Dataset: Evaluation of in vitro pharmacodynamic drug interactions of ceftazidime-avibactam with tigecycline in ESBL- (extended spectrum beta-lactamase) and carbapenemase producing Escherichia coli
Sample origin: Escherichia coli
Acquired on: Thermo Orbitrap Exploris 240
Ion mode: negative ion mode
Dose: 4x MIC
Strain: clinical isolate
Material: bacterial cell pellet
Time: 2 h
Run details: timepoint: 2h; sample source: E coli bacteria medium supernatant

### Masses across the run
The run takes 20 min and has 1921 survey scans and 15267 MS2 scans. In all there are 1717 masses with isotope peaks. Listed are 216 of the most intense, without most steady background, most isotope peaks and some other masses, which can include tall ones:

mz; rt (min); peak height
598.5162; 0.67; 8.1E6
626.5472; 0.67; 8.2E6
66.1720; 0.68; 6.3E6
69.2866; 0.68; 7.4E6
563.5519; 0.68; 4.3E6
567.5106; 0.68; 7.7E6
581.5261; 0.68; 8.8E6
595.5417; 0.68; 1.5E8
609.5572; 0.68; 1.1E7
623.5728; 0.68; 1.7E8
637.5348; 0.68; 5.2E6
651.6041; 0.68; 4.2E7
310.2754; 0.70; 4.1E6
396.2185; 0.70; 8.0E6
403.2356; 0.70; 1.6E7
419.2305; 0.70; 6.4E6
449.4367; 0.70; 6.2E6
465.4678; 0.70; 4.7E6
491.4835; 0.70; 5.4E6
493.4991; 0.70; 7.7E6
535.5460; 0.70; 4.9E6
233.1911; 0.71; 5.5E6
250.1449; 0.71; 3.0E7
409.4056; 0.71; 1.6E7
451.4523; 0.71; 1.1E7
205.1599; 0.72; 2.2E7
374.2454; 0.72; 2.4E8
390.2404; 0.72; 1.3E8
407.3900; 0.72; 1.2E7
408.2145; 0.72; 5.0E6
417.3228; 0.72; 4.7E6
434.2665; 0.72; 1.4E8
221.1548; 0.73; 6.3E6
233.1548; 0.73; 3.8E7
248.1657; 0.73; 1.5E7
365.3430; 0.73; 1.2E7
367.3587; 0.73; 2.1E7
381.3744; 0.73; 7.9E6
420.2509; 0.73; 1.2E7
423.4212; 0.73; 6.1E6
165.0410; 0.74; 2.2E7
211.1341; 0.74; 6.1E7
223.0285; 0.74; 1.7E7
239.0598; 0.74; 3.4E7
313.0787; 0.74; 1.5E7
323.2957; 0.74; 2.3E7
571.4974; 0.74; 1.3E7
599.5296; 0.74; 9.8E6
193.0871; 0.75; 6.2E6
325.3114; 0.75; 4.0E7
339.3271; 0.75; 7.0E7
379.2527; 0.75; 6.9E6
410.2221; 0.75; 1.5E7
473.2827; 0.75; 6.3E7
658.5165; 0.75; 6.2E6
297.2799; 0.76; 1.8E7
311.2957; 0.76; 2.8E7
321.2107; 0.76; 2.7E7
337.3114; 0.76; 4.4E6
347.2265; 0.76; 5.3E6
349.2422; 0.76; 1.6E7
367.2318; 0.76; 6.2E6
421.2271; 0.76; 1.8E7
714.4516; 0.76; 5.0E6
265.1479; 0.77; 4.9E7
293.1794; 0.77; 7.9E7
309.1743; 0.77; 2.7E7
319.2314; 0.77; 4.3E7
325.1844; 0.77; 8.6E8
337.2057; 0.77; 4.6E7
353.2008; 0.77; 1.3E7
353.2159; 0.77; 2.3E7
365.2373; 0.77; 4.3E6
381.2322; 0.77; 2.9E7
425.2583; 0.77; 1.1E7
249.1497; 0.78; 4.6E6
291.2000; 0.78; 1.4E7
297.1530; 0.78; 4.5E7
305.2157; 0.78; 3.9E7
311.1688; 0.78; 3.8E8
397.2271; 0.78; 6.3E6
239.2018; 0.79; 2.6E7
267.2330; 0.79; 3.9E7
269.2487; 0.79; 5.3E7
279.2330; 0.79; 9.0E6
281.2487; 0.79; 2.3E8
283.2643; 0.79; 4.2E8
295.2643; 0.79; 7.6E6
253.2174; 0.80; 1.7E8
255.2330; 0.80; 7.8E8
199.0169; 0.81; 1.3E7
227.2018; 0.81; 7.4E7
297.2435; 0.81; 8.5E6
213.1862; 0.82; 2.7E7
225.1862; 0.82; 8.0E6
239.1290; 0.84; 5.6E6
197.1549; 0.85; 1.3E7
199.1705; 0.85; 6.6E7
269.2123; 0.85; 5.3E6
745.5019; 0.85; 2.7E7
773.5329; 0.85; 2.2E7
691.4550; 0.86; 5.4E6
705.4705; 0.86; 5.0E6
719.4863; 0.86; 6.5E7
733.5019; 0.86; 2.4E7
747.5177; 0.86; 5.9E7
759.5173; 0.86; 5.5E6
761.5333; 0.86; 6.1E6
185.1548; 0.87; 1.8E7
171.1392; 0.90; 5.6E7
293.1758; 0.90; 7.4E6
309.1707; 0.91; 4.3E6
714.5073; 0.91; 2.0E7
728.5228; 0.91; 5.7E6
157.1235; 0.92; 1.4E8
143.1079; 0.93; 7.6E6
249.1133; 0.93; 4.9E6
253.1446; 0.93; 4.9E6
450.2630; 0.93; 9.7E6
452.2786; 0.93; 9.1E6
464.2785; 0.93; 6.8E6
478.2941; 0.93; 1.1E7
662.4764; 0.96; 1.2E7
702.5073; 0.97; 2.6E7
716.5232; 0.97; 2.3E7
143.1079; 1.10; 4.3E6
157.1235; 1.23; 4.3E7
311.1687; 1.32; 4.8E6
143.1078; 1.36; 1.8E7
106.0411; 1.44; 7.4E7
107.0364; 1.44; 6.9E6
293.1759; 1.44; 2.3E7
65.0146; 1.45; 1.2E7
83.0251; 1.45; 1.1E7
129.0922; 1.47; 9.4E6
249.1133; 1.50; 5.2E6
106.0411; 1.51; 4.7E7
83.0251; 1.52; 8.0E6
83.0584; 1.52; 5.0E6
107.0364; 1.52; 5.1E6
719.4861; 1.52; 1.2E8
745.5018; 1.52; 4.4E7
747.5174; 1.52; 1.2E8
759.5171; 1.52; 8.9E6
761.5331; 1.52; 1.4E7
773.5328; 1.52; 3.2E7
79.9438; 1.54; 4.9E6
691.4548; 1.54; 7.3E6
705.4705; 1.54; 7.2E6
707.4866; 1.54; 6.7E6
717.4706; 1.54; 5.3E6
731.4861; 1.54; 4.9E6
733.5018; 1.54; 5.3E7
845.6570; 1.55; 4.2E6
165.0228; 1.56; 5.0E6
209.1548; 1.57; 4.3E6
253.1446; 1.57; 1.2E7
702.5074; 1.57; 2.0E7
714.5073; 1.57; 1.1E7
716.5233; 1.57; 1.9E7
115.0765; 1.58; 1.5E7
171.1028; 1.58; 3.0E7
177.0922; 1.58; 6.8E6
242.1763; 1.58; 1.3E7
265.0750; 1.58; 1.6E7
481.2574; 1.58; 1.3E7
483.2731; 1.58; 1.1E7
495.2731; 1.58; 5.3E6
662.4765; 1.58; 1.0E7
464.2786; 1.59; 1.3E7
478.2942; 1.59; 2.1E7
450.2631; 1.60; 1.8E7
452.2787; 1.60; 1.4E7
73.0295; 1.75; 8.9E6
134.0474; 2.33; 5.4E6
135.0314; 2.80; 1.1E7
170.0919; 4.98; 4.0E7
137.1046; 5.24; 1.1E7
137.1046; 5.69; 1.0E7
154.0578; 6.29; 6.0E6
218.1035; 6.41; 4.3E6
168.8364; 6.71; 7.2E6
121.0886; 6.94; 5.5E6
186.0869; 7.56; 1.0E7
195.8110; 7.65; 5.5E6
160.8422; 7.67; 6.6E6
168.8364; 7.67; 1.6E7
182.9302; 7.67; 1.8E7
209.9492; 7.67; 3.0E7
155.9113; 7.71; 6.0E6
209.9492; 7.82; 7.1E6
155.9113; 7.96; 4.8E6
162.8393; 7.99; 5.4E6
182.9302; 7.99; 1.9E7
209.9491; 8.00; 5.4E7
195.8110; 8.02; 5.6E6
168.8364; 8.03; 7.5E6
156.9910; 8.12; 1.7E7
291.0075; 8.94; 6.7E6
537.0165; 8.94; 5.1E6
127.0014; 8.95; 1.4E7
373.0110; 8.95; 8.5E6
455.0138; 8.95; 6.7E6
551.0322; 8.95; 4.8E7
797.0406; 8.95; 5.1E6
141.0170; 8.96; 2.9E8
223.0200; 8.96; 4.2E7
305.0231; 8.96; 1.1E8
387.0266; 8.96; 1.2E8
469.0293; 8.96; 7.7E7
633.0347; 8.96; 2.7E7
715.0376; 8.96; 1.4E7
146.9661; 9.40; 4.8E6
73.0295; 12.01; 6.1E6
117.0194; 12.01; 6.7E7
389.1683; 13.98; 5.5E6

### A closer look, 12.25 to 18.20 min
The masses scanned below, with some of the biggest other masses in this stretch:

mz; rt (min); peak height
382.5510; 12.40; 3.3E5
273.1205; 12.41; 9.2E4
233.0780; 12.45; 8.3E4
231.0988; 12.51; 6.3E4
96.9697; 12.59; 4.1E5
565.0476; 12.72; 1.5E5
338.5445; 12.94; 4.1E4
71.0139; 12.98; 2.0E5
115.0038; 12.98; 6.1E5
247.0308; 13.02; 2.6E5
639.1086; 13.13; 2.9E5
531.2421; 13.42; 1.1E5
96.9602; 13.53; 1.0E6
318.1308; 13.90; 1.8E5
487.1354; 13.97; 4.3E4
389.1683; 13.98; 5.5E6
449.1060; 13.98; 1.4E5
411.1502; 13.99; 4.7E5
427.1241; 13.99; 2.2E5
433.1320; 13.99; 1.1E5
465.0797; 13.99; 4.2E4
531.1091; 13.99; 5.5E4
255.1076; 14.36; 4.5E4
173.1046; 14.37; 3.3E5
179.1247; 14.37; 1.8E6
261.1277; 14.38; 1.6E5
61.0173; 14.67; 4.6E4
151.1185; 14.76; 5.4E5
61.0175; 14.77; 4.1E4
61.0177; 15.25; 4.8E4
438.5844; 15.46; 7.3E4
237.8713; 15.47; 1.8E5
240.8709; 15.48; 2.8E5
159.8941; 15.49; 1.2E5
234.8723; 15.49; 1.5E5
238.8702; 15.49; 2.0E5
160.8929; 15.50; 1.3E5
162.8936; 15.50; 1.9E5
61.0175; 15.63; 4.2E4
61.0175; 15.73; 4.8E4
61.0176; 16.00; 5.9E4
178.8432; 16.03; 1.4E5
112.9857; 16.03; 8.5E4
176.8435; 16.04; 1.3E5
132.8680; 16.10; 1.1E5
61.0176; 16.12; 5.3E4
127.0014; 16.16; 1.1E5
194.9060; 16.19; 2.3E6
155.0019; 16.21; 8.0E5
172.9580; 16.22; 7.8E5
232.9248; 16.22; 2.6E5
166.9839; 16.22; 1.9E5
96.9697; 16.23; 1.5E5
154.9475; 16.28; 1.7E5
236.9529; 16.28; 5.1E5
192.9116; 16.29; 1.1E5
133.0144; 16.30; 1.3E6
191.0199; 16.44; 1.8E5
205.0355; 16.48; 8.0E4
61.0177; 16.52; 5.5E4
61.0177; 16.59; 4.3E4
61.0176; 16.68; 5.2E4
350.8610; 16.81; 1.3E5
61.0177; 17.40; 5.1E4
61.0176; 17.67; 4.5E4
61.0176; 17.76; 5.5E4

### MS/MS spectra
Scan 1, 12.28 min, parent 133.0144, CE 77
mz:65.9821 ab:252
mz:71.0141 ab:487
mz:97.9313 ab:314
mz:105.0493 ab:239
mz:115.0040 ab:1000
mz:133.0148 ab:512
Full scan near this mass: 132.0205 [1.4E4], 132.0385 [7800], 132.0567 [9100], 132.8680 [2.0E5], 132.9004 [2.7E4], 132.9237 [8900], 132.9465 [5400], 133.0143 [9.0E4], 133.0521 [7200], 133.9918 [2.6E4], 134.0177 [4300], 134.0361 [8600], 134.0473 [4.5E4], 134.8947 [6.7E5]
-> Composition C4H5O5-; not identified further. (p = 1.00).
Peak assignments: 133.0148 C4H5O5- precursor; 115.0040 C4H3O4- (loss of H2O); 71.0141 C3H3O2- (loss of CH2O3)

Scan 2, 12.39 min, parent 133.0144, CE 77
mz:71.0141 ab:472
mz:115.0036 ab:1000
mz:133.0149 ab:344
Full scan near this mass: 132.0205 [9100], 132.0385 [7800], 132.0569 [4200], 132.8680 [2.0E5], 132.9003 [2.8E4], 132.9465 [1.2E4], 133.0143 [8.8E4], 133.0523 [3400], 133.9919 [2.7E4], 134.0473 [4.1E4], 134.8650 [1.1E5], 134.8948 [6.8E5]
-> Composition C4H5O5-; not identified further. (p = 1.00).
Peak assignments: 133.0149 C4H5O5- precursor; 115.0036 C4H3O4- (loss of H2O); 71.0141 C3H3O2- (loss of CH2O3)

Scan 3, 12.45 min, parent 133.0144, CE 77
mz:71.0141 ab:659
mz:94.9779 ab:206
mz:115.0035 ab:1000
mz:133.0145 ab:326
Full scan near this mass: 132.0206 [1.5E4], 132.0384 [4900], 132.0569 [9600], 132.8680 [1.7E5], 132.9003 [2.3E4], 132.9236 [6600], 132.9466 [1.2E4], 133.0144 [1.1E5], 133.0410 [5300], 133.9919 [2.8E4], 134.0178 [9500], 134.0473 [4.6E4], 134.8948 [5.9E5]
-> Composition C4H5O5-; not identified further. (p = 1.00).
Peak assignments: 133.0145 C4H5O5- precursor; 115.0035 C4H3O4- (loss of H2O); 71.0141 C3H3O2- (loss of CH2O3)

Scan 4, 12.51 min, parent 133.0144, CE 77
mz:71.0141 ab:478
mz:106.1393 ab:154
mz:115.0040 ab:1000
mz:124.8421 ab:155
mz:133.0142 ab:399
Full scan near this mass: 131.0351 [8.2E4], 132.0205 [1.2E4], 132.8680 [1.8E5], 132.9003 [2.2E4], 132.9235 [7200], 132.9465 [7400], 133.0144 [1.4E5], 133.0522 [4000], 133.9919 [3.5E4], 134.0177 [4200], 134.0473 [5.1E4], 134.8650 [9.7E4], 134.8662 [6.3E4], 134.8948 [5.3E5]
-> Composition C4H5O5-; not identified further. (p = 1.00).
Peak assignments: 133.0142 C4H5O5- precursor; 115.0040 C4H3O4- (loss of H2O); 71.0141 C3H3O2- (loss of CH2O3)

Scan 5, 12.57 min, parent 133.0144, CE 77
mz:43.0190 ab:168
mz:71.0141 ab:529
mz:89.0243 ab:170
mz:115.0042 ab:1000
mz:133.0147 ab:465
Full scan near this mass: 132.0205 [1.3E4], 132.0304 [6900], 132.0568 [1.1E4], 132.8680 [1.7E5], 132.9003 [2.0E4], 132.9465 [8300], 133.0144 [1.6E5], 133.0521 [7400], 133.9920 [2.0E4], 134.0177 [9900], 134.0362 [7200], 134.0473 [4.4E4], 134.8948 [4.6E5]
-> Composition C4H5O5-; not identified further. (p = 1.00).
Peak assignments: 133.0147 C4H5O5- precursor; 115.0042 C4H3O4- (loss of H2O); 89.0243 C3H5O3- (loss of CO2); 71.0141 C3H3O2- (loss of CH2O3); 43.0190 C2H3O- (loss of C2H2O4)

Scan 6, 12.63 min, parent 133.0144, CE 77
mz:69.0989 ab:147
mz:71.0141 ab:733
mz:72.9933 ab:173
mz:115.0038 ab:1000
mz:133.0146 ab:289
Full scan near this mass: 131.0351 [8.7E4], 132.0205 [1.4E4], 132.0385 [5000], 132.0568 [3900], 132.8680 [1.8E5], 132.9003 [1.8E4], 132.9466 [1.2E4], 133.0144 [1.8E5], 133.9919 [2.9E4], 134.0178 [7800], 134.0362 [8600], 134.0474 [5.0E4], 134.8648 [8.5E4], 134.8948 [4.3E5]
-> Composition C4H5O5-; not identified further. (p = 1.00).
Peak assignments: 133.0146 C4H5O5- precursor; 115.0038 C4H3O4- (loss of H2O); 72.9933 C2HO3- (loss of C2H4O2); 71.0141 C3H3O2- (loss of CH2O3)

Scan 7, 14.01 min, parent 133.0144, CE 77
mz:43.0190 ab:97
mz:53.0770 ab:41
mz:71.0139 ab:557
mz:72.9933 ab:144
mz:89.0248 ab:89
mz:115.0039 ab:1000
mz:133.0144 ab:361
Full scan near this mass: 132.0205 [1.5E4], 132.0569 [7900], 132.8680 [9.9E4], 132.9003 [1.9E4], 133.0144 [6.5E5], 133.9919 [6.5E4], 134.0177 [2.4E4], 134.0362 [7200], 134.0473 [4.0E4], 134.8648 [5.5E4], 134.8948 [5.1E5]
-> C4H6O5, seen as [M-H]-. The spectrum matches Malic acid, O=C(O)CC(O)C(=O)O (MSI level 2). Belongs to Organic acids and derivatives / Hydroxy acids and derivatives.
Peak assignments: 133.0144 C4H5O5- precursor; 115.0039 C4H3O4- (loss of H2O); 89.0248 C3H5O3- (loss of CO2); 72.9933 C2HO3- (loss of C2H4O2); 71.0139 C3H3O2- (loss of CH2O3); 43.0190 C2H3O- (loss of C2H2O4)

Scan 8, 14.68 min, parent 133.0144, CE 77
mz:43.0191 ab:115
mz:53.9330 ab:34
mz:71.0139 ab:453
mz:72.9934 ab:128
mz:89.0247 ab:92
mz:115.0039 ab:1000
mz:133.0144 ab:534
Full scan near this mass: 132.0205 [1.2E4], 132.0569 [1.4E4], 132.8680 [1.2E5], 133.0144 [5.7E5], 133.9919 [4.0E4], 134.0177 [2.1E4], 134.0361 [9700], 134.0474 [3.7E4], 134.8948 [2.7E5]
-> Putatively Malic acid (C4H6O5, [M-H]-): O=C(O)CC(O)C(=O)O. Belongs to Hydroxy acids and derivatives.
Peak assignments: 133.0144 C4H5O5- precursor; 115.0039 C4H3O4- (loss of H2O); 89.0247 C3H5O3- (loss of CO2); 72.9934 C2HO3- (loss of C2H4O2); 71.0139 C3H3O2- (loss of CH2O3); 43.0191 C2H3O- (loss of C2H2O4)

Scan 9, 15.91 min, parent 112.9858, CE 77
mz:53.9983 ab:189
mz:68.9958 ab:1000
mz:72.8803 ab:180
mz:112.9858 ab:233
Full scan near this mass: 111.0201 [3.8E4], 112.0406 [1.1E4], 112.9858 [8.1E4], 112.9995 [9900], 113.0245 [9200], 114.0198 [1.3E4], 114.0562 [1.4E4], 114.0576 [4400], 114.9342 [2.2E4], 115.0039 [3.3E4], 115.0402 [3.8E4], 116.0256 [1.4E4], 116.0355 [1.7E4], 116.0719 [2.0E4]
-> Likely formula C2HF3O2 ([M-H]-, ion C2F3O2-). (p = 0.95). Likely class: Carboxylic acids and derivatives.
Possible structures for C2HF3O2 [M-H]- (probability): Trifluoroacetic acid, O=C(O)C(F)(F)F (48%); 2,2-difluoro-2-hydroxyacetyl fluoride, O=C(F)C(O)(F)F (11%); 3,3,4-trifluorodioxetane, FC1OOC1(F)F (4%); not listed (37%)
Peak assignments: 112.9858 C2F3O2- precursor; 68.9958 CF3- (loss of CO2)

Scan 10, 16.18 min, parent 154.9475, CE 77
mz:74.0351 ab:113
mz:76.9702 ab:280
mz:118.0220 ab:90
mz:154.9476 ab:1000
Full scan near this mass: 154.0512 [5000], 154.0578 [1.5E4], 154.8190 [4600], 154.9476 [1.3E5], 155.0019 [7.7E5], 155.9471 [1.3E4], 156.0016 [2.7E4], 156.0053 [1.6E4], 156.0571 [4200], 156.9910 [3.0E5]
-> Ion formula probably C2H3O4S2-. (p = 0.89) The spectrum may be mixed.
Peak assignments: 154.9476 C2H3O4S2- precursor; 76.9702 CHO2S- (loss of CH2O2S)

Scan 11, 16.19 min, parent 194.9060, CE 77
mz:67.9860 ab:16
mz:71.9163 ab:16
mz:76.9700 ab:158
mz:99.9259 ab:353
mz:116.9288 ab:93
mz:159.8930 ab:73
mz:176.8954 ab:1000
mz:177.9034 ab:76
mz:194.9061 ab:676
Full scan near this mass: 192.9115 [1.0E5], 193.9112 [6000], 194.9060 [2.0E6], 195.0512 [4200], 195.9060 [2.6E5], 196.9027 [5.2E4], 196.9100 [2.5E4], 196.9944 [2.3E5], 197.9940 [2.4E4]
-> Reads as inorganic or metal-containing ion. (p = 0.80)

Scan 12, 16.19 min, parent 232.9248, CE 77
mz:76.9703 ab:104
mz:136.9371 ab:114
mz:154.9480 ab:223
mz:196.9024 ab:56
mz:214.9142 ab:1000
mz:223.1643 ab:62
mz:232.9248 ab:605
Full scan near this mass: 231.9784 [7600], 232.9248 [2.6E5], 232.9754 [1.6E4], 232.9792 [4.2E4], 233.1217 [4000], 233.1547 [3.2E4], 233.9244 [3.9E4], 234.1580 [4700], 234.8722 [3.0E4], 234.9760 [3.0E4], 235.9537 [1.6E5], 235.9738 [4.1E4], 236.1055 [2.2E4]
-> Reads as inorganic or metal-containing ion. (p = 0.80)

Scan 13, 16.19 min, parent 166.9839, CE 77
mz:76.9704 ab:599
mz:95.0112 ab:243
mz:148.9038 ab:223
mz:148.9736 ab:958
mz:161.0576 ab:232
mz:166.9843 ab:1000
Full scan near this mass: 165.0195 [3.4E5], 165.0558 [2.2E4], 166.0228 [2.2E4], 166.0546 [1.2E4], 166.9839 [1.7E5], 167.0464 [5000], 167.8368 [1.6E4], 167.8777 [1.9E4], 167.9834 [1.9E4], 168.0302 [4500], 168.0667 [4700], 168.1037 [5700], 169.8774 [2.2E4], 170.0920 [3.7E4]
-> Ion formula probably C4H7O3S2-. (p = 0.52).
Possible structures for C4H8O3S2 [M-H]- (probability): 2,3-bis(sulfanyl)oxolane-2,4-diol, OC1COC(O)(S)C1S (10%); not listed (90%)
Peak assignments: 166.9843 C4H7O3S2- precursor; 148.9736 C4H5O2S2- (loss of H2O); 76.9704 CHO2S- (loss of C3H6OS)

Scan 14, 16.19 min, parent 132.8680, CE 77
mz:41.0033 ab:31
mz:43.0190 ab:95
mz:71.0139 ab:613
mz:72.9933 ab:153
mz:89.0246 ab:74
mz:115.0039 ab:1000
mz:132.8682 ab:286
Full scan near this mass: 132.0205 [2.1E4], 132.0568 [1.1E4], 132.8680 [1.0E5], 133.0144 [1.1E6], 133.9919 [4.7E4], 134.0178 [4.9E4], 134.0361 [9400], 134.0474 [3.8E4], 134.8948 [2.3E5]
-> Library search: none. Formula: undetermined. The spectrum may be mixed.

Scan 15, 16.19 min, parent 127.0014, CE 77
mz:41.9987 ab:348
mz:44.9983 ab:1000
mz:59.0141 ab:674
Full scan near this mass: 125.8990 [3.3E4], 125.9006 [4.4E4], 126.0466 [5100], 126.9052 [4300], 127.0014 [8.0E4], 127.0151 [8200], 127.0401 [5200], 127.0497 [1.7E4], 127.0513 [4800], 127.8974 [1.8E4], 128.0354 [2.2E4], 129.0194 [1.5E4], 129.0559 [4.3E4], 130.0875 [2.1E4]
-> Likely salt cluster ion: C3H4O4Na-. (p = 0.97)

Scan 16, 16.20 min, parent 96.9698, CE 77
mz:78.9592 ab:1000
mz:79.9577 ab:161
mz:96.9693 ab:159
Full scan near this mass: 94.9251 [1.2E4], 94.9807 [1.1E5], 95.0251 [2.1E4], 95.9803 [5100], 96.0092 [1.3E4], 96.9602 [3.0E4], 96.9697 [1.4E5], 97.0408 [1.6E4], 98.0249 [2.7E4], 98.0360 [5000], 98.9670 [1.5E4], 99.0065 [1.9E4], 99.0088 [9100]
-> Composition CH2ClO3-; not identified further. A better scan would help confirm this. (p = 0.90).
Possible structures for CH3ClO3 [M-H]- (probability): chloromethanetriol, OC(O)(O)Cl (23%); not listed (77%)
Peak assignments: 96.9693 CH2ClO3- precursor; 78.9592 CClO2- (loss of H2O)

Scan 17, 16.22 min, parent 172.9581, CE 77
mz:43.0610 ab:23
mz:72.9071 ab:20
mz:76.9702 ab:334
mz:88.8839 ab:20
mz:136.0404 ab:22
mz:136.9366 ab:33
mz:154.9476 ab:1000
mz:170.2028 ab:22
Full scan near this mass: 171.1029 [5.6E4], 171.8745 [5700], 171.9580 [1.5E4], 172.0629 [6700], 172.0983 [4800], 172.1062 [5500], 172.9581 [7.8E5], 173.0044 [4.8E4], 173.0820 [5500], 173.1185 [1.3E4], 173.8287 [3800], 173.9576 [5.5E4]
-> Ion formula probably C2H5O5S2-. A better scan would help confirm this. (p = 0.88).
Peak assignments: 154.9476 C2H3O4S2- (loss of H2O); 76.9702 CHO2S- (loss of CH4O3S)

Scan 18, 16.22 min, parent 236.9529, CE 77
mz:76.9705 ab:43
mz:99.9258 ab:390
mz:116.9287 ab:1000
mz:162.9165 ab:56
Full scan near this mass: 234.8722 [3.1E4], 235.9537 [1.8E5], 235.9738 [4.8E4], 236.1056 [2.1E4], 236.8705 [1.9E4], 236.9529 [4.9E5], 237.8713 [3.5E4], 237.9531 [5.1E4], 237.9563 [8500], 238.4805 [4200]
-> Reads as metal adduct ion. (p = 0.53)

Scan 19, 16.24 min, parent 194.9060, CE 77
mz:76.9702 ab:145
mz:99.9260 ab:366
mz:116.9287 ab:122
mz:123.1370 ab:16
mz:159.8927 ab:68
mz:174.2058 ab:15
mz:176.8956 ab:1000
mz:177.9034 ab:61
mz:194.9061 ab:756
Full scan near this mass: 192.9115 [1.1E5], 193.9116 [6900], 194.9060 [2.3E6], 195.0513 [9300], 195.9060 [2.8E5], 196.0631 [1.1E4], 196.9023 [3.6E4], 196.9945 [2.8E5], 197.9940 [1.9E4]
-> Reads as inorganic or metal-containing ion. (p = 0.80)

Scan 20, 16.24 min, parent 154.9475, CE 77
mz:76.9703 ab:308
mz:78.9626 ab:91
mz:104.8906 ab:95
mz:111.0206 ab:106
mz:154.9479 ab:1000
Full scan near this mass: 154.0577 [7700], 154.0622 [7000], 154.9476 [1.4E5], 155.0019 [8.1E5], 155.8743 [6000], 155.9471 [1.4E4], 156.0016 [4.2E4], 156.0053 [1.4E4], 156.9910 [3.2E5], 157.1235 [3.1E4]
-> Ion formula probably C2H3O4S2-. (p = 0.71) The spectrum may be mixed.
Peak assignments: 154.9479 C2H3O4S2- precursor; 76.9703 CHO2S- (loss of CH2O2S)

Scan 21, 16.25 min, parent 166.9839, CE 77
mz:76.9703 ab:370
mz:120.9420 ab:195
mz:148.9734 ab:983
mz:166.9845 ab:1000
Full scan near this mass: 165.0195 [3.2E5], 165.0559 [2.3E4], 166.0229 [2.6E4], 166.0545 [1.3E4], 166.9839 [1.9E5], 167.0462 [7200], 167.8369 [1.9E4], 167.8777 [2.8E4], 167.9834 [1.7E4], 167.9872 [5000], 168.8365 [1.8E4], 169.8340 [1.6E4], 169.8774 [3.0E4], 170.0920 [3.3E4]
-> Reads as inorganic or metal-containing ion. (p = 0.80)

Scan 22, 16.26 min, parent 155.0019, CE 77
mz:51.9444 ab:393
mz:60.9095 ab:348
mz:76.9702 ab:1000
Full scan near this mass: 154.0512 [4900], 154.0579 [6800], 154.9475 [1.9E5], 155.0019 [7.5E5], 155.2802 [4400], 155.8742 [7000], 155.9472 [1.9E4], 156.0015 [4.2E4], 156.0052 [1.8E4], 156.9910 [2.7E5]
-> Ion formula probably C3H7O5S-. (p = 0.90).
Possible structures for C3H8O5S [M-H]- (probability): methyl 2,2-dihydroxyethanesulfonate, COS(=O)(=O)CC(O)O (15%); 2-hydroxypropan-2-yl hydrogen sulfate, CC(C)(O)OS(=O)(=O)O (5%); 2,3-dihydroxypropyl hydrogen sulfite, O=S(O)OCC(O)CO (3%); not listed (77%)
Peak assignments: 76.9702 CHO2S- (loss of C2H6O3)

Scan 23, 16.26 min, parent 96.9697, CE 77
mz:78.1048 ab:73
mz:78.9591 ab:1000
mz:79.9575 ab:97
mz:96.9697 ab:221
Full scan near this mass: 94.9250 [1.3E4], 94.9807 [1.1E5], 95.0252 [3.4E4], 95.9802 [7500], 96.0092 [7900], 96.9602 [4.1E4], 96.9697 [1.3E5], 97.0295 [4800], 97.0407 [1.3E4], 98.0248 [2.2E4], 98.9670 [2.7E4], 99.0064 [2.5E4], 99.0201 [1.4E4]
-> Composition CH2ClO3-; not identified further. A better scan would help confirm this. (p = 0.90).
Possible structures for CH3ClO3 [M-H]- (probability): chloromethanetriol, OC(O)(O)Cl (23%); not listed (77%)
Peak assignments: 96.9697 CH2ClO3- precursor; 78.9591 CClO2- (loss of H2O)

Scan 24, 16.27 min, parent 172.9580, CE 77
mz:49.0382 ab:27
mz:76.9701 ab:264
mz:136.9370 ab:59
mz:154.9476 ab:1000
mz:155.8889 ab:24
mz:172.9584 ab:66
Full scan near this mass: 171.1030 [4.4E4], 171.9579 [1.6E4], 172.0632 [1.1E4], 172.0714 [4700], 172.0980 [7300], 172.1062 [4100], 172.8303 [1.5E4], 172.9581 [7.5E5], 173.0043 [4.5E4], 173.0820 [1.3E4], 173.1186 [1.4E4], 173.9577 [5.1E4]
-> Ion formula probably C2H5O5S2-. A better scan would help confirm this. (p = 0.88).
Peak assignments: 172.9584 C2H5O5S2- precursor; 154.9476 C2H3O4S2- (loss of H2O); 136.9370 C2HO3S2- (loss of 2 H2O); 76.9701 CHO2S- (loss of CH4O3S)

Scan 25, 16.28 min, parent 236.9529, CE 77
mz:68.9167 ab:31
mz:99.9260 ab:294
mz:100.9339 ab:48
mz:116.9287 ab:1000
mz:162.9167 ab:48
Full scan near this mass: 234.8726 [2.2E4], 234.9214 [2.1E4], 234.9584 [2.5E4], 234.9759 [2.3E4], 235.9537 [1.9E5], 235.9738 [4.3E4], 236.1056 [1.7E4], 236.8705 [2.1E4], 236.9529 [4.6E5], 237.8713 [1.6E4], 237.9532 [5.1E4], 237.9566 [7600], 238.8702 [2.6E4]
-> Reads as metal adduct ion. (p = 0.53)

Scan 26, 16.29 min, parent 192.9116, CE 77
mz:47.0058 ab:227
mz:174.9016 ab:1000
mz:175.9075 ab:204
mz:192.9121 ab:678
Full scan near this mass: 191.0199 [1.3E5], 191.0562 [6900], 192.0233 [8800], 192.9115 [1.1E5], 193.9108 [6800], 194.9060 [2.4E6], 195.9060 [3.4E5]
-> Reads as inorganic or metal-containing ion. A better scan would help confirm this. (p = 0.78)

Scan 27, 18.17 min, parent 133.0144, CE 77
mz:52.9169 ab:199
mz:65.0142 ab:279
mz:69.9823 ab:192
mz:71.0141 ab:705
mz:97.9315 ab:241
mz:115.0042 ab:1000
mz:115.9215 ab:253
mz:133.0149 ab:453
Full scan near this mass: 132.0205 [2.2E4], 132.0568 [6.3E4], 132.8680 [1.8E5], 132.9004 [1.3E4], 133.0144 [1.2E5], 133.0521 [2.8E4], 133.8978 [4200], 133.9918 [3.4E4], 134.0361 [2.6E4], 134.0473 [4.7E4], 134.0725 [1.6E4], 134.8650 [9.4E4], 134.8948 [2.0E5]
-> Composition C4H5O5-; not identified further. A better scan would help confirm this. (p = 0.98) The spectrum may be mixed.
Peak assignments: 133.0149 C4H5O5- precursor; 115.0042 C4H3O4- (loss of H2O); 71.0141 C3H3O2- (loss of CH2O3)

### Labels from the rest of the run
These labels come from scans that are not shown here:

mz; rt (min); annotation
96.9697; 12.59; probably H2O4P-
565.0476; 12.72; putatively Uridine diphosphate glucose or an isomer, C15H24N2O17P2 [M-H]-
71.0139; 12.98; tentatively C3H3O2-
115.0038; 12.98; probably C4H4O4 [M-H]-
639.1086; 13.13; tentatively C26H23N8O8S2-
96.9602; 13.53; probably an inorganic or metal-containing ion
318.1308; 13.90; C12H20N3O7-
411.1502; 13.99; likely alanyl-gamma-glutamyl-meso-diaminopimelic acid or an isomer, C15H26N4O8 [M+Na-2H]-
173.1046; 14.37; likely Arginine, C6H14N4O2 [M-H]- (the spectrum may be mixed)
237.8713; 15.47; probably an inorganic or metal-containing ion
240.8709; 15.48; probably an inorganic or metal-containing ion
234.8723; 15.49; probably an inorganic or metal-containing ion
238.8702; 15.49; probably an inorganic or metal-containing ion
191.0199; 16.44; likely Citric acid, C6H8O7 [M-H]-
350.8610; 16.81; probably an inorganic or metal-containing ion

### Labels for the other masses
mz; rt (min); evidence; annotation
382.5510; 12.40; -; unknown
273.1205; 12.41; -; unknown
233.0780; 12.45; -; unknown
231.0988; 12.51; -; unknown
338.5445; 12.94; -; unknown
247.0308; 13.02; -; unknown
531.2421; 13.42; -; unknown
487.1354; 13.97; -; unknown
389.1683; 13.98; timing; probably [M-H]- of the molecule that gives 411.1502 (C15H26N4O8)
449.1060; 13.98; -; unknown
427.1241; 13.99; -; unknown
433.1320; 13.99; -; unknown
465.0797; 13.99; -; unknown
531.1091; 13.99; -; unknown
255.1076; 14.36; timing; probably [M-H+CH3COONa]- of the molecule that gives 173.1046 (likely Arginine)
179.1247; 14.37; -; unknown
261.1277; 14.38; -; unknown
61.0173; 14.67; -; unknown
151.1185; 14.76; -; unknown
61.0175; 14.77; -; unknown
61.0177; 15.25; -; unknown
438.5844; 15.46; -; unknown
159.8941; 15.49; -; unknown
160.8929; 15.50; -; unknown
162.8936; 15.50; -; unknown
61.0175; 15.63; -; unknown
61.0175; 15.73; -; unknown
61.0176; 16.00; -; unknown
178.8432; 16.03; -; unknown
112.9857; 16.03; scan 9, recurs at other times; probably C2HF3O2 [M-H]- (perhaps background, or a peak's tail)
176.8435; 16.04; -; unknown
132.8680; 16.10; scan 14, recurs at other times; unknown (perhaps background, or a peak's tail)
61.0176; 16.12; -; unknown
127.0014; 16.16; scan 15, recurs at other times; probably a salt cluster ion (perhaps background, or a peak's tail)
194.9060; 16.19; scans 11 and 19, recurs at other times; probably an inorganic or metal-containing ion (perhaps background, or a peak's tail)
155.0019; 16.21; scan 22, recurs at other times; tentatively C3H7O5S- (perhaps background, or a peak's tail)
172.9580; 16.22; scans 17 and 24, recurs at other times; tentatively C2H5O5S2- (perhaps background, or a peak's tail)
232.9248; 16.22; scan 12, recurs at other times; probably an inorganic or metal-containing ion (perhaps background, or a peak's tail)
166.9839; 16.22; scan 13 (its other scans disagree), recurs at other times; tentatively C4H7O3S2- (perhaps background, or a peak's tail)
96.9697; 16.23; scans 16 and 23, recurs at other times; probably CH2ClO3- (perhaps background, or a peak's tail)
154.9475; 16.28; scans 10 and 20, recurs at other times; tentatively C2H3O4S2- (the spectrum may be mixed) (perhaps background, or a peak's tail)
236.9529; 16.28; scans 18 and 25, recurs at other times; probably a metal adduct ion (perhaps background, or a peak's tail)
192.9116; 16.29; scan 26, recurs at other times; probably an inorganic or metal-containing ion (perhaps background, or a peak's tail)
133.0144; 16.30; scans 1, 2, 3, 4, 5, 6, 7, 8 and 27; putatively Malic acid, C4H6O5 [M-H]-
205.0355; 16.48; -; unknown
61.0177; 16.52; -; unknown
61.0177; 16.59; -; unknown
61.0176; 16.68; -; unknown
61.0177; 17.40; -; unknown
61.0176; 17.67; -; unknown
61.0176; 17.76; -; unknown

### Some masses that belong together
- At 13.99 min, 2 masses probably come from one molecule, likely alanyl-gamma-glutamyl-meso-diaminopimelic acid or an isomer (C15H26N4O8): 411.1502 [M+Na-2H]- and 389.1683 [M-H]-.
- At 14.37 min, 2 masses probably come from one molecule, likely Arginine (C6H14N4O2): 173.1046 [M-H]- and 255.1076 [M-H+CH3COONa]-.